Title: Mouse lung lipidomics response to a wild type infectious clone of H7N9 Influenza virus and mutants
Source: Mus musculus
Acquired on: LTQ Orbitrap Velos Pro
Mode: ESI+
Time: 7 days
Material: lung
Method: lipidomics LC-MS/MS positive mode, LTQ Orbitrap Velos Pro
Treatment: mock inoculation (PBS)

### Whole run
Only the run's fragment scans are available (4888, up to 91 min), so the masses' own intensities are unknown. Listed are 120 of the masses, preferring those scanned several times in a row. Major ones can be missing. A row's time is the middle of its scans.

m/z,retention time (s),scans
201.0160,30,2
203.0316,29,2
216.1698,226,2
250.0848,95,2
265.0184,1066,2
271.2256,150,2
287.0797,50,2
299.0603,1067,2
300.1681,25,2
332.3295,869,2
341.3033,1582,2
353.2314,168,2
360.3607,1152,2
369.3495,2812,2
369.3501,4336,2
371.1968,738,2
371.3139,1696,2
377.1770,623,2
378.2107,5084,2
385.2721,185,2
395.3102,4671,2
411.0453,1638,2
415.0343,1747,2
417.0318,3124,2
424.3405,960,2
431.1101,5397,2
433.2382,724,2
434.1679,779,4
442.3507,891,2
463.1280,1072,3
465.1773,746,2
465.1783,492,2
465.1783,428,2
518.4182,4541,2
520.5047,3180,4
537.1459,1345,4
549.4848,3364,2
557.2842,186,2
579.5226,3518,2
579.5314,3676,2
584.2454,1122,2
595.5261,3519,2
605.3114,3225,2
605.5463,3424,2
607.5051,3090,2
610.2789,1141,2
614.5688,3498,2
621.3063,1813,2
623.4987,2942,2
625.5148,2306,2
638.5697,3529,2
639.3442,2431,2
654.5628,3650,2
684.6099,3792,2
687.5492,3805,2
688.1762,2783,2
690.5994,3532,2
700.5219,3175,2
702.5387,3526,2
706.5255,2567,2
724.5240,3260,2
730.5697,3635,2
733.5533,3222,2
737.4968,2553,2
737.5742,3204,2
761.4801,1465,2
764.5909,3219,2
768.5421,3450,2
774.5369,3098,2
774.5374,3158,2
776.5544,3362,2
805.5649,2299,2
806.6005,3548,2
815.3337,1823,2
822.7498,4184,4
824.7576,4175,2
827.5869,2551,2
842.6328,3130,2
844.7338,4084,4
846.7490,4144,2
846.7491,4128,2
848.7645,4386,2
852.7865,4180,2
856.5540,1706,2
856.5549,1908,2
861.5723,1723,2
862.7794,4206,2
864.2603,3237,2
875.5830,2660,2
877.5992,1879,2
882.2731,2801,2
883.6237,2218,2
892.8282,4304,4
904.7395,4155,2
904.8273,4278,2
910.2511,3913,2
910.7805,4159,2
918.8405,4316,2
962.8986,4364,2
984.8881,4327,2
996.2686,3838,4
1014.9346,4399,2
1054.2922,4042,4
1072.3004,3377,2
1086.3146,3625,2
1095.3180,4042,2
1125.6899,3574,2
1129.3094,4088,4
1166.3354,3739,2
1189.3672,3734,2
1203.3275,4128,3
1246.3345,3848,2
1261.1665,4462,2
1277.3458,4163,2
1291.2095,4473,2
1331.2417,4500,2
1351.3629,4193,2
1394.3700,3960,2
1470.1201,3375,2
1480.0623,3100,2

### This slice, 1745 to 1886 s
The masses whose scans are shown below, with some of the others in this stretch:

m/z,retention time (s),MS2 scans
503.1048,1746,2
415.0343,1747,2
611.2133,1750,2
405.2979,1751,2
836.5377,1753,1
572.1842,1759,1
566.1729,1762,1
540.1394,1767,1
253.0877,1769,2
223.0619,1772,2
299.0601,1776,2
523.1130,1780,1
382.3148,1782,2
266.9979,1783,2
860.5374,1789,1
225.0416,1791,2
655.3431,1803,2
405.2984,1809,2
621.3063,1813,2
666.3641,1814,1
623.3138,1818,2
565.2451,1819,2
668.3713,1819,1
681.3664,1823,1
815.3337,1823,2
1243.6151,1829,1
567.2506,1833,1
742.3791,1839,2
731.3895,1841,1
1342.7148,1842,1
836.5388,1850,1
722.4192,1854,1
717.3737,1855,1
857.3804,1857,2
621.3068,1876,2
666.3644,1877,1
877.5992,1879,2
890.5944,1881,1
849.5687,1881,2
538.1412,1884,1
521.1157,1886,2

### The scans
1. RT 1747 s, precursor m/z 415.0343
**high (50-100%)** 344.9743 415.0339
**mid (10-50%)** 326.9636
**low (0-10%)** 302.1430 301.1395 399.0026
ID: Reads as inorganic or metal-containing ion. (p = 0.80)

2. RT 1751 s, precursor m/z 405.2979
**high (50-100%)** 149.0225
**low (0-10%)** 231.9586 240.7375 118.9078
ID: Ion formula probably C25H41O4+. (p = 0.64). Class: Benzene and substituted derivatives.
Fragment ions: m/z 149.0225 C8H5O3+
Candidates for C25H40O4 [M+H]+, with the chance of each: 2-(5-ethyl-13-methyltetradecan-7-yl)oxycarbonylbenzoic acid, CCCCC(CC)CC(CCCCCC(C)C)OC(=O)c1ccccc1C(=O)O 12%; 2-(3,14-dimethylpentadecan-4-yloxycarbonyl)benzoic acid, CCC(C)C(CCCCCCCCCC(C)C)OC(=O)c1ccccc1C(=O)O 6%; 2-(3-methylhexadecan-4-yloxycarbonyl)benzoic acid, CCCCCCCCCCCCC(OC(=O)c1ccccc1C(=O)O)C(C)CC 4%; 2-(5-ethyl-13-methyltetradecan-6-yl)oxycarbonylbenzoic acid, CCCCC(CC)C(CCCCCCC(C)C)OC(=O)c1ccccc1C(=O)O 3%; 2-(2,14-dimethylpentadecan-8-yloxycarbonyl)benzoic acid, CC(C)CCCCCC(CCCCCC(C)C)OC(=O)c1ccccc1C(=O)O 3%; something else 72%

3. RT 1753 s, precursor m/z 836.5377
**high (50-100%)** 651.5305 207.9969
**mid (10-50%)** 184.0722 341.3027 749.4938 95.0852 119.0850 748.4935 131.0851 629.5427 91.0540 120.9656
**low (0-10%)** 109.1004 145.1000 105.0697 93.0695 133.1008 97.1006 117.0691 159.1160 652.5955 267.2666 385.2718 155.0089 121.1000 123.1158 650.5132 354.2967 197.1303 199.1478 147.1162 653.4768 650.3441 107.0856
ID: Fragments are those of a phosphatidylserine. Mass fits PS 40:6, C46H78NO10P, as [M+H]+.
Fragment ions: m/z 91.0540 C7H7+; m/z 93.0695 C7H9+; m/z 95.0852 C7H11+; m/z 97.1006 C7H13+; m/z 105.0697 C8H9+; m/z 109.1004 C8H13+; m/z 117.0691 C9H9+; m/z 119.0850 C9H11+; m/z 121.1000 C9H13+; m/z 123.1158 C9H15+; m/z 131.0851 C10H11+; m/z 133.1008 C10H13+; m/z 145.1000 C11H13+; m/z 155.0089 C3H8O5P+; m/z 159.1160 C12H15+; m/z 267.2666 C18H35O+; m/z 341.3027 C21H41O3+; m/z 385.2718 C25H37O3+; m/z 650.5132 C42H68NO4+

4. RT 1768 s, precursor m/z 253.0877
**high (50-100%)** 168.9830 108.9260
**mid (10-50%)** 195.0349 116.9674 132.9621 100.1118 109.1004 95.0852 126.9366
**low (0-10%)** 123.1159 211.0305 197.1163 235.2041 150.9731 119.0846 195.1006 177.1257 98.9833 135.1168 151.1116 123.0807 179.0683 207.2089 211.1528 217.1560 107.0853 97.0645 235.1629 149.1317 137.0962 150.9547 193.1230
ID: Small ions: 123.1159 C9H15+, 119.0846 C9H11+, 109.1004 C8H13+, 95.0852 C7H11+.

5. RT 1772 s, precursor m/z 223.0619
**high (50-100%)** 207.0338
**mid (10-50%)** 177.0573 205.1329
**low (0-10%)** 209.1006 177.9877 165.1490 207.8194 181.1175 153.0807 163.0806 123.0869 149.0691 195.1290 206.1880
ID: Reads as siloxane background ion. This scan alone may not settle the call. (p = 0.93)

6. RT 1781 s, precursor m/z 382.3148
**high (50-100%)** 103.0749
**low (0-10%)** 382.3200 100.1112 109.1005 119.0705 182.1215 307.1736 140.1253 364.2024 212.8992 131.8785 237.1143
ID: Small ions: 119.0705 C5H11O3+, 109.1005 C8H13+, 103.0749 C5H11O2+, 100.1112 C6H14N+.

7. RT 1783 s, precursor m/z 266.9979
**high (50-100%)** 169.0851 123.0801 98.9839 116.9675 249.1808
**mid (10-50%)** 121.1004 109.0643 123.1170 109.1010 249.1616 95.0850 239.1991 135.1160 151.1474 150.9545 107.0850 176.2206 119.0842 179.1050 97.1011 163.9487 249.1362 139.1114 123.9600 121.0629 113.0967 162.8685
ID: No annotation.

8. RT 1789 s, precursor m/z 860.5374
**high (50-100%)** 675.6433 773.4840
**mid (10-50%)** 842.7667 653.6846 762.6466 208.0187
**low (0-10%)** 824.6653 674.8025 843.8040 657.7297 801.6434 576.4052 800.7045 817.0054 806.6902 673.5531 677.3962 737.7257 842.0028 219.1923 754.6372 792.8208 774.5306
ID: Ion formula probably C48H79NO10P+. Another ion of the same compound would help confirm this. Some main peaks are unassigned, so the spectrum may be mixed.

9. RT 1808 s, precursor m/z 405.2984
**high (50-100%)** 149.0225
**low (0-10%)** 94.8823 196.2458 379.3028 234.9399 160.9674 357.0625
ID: Formula candidates: C25H41O4+ 0.37.

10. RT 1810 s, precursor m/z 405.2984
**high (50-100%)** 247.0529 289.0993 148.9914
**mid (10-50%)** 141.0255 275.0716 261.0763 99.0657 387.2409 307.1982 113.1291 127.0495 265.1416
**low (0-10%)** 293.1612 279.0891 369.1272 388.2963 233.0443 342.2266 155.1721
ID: Small ions: 127.0495 C5H7N2O2+, 99.0657 C3H7N4+.

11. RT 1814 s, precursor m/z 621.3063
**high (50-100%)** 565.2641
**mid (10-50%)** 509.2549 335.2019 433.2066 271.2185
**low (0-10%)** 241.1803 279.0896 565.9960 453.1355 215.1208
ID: Composition C33H51O7P2+; not identified further. This scan alone may not settle the call.

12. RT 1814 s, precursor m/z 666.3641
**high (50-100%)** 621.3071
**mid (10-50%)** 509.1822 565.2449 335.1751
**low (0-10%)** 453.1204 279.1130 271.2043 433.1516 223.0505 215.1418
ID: Formula candidates: C29H57NNaO14+ 0.17. Precursor loses C2H7N to 621.3071.

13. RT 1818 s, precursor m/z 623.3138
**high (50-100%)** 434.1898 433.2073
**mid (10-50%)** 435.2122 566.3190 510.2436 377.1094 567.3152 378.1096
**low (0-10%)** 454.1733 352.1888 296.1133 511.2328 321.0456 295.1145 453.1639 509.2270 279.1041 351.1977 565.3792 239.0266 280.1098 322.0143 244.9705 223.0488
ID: Ion formula probably C33H51O7P2+. The selected precursor is its M+2 isotope peak.

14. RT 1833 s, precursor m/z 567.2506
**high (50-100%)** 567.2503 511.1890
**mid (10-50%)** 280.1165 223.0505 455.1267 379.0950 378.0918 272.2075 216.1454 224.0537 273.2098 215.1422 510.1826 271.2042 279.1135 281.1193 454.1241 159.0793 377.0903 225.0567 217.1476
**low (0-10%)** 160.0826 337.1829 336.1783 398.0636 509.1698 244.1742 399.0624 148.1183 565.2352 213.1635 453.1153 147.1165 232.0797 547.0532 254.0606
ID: Precursor loses C4H8 to 511.1890. Small ions: 147.1165 C11H15+.

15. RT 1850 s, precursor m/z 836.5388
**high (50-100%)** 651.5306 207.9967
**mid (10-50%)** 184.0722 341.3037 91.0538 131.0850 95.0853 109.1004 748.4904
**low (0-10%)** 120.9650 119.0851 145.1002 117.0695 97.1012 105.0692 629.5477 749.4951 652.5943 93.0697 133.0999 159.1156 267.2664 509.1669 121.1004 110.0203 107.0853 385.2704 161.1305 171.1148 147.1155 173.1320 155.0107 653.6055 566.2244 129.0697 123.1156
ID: Level 3: PS 40:6 | C46H78NO10P | [M+H]+.
Fragment ions: m/z 91.0538 C7H7+; m/z 93.0697 C7H9+; m/z 95.0853 C7H11+; m/z 97.1012 C7H13+; m/z 105.0692 C8H9+; m/z 107.0853 C8H11+; m/z 109.1004 C8H13+; m/z 117.0695 C9H9+; m/z 119.0851 C9H11+; m/z 121.1004 C9H13+; m/z 131.0850 C10H11+; m/z 133.0999 C10H13+; m/z 145.1002 C11H13+; m/z 147.1155 C11H15+; m/z 155.0107 C3H8O5P+; m/z 159.1156 C12H15+; m/z 173.1320 C13H17+; m/z 267.2664 C18H35O+; m/z 341.3037 C21H41O3+; m/z 629.5477 C41H73O4+; m/z 748.4904 C42H71NO8P+

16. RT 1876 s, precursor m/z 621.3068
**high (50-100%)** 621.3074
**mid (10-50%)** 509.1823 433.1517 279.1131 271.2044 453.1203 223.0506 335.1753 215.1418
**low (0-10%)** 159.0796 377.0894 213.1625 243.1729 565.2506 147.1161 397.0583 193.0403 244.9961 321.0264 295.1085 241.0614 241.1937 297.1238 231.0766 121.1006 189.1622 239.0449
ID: Ion C33H51O7P2+, likely [M+H]+ of C33H50O7P2; structure open. (p = 0.96). Class: Benzene and substituted derivatives.
Fragment ions: m/z 147.1161 C11H15+; m/z 159.0796 C11H11O+; m/z 213.1625 C16H21+; m/z 215.1418 C15H19O+; m/z 223.0506 C11H12O3P+; m/z 231.0766 C10H16O4P+; m/z 241.0614 C11H14O4P+; m/z 241.1937 C18H25+; m/z 243.1729 C17H23O+; m/z 244.9961 C5H11O7P2+; m/z 271.2044 C19H27O+; m/z 279.1131 C15H20O3P+; m/z 295.1085 C15H20O4P+; m/z 297.1238 C15H22O4P+; m/z 321.0264 C11H15O7P2+; m/z 335.1753 C19H28O3P+; m/z 377.0894 C15H23O7P2+; m/z 397.0583 C17H19O7P2+; m/z 433.1517 C19H31O7P2+; m/z 453.1203 C21H27O7P2+; m/z 509.1823 C25H35O7P2+; m/z 621.3074 C33H51O7P2+ precursor

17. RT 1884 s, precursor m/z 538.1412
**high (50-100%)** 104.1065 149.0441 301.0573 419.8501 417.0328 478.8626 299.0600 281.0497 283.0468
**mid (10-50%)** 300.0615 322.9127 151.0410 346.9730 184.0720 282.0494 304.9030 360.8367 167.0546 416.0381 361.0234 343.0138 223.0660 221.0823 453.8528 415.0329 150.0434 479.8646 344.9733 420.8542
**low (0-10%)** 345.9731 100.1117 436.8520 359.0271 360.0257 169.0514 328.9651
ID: Small ions: 104.1065 C5H14NO+, 100.1117 C6H14N+. Often a marker: 104.1065 (choline); isomers are possible.

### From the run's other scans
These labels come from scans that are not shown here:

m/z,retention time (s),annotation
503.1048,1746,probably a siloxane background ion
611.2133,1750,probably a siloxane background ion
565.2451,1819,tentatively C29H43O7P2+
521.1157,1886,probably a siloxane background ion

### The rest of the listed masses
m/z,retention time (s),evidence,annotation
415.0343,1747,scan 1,probably an inorganic or metal-containing ion
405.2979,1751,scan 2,tentatively C25H41O4+
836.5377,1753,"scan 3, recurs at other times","PS 40:6, C46H78NO10P [M+H]+ (perhaps background, or a peak's tail)"
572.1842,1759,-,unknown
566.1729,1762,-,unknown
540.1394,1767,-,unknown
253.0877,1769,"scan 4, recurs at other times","unknown (perhaps background, or a peak's tail)"
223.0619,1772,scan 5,probably a siloxane background ion
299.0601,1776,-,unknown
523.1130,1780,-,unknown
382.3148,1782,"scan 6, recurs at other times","unknown (perhaps background, or a peak's tail)"
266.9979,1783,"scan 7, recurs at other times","unknown (perhaps background, or a peak's tail)"
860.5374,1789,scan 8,tentatively C48H79NO10P+ (the spectrum may be mixed)
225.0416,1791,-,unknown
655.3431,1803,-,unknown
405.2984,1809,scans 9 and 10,unknown
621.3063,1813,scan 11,probably C33H51O7P2+
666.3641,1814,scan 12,unknown
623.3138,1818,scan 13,perhaps an isotope peak of C33H51O7P2+
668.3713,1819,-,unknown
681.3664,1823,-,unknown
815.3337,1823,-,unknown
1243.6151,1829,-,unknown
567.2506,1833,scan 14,unknown
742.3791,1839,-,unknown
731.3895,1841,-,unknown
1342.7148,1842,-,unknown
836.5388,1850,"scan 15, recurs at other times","PS 40:6, C46H78NO10P [M+H]+ (perhaps background, or a peak's tail)"
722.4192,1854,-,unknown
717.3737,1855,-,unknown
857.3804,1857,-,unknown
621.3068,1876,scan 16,probably C33H50O7P2 [M+H]+
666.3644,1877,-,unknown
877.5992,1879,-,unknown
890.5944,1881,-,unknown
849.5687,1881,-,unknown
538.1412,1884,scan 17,unknown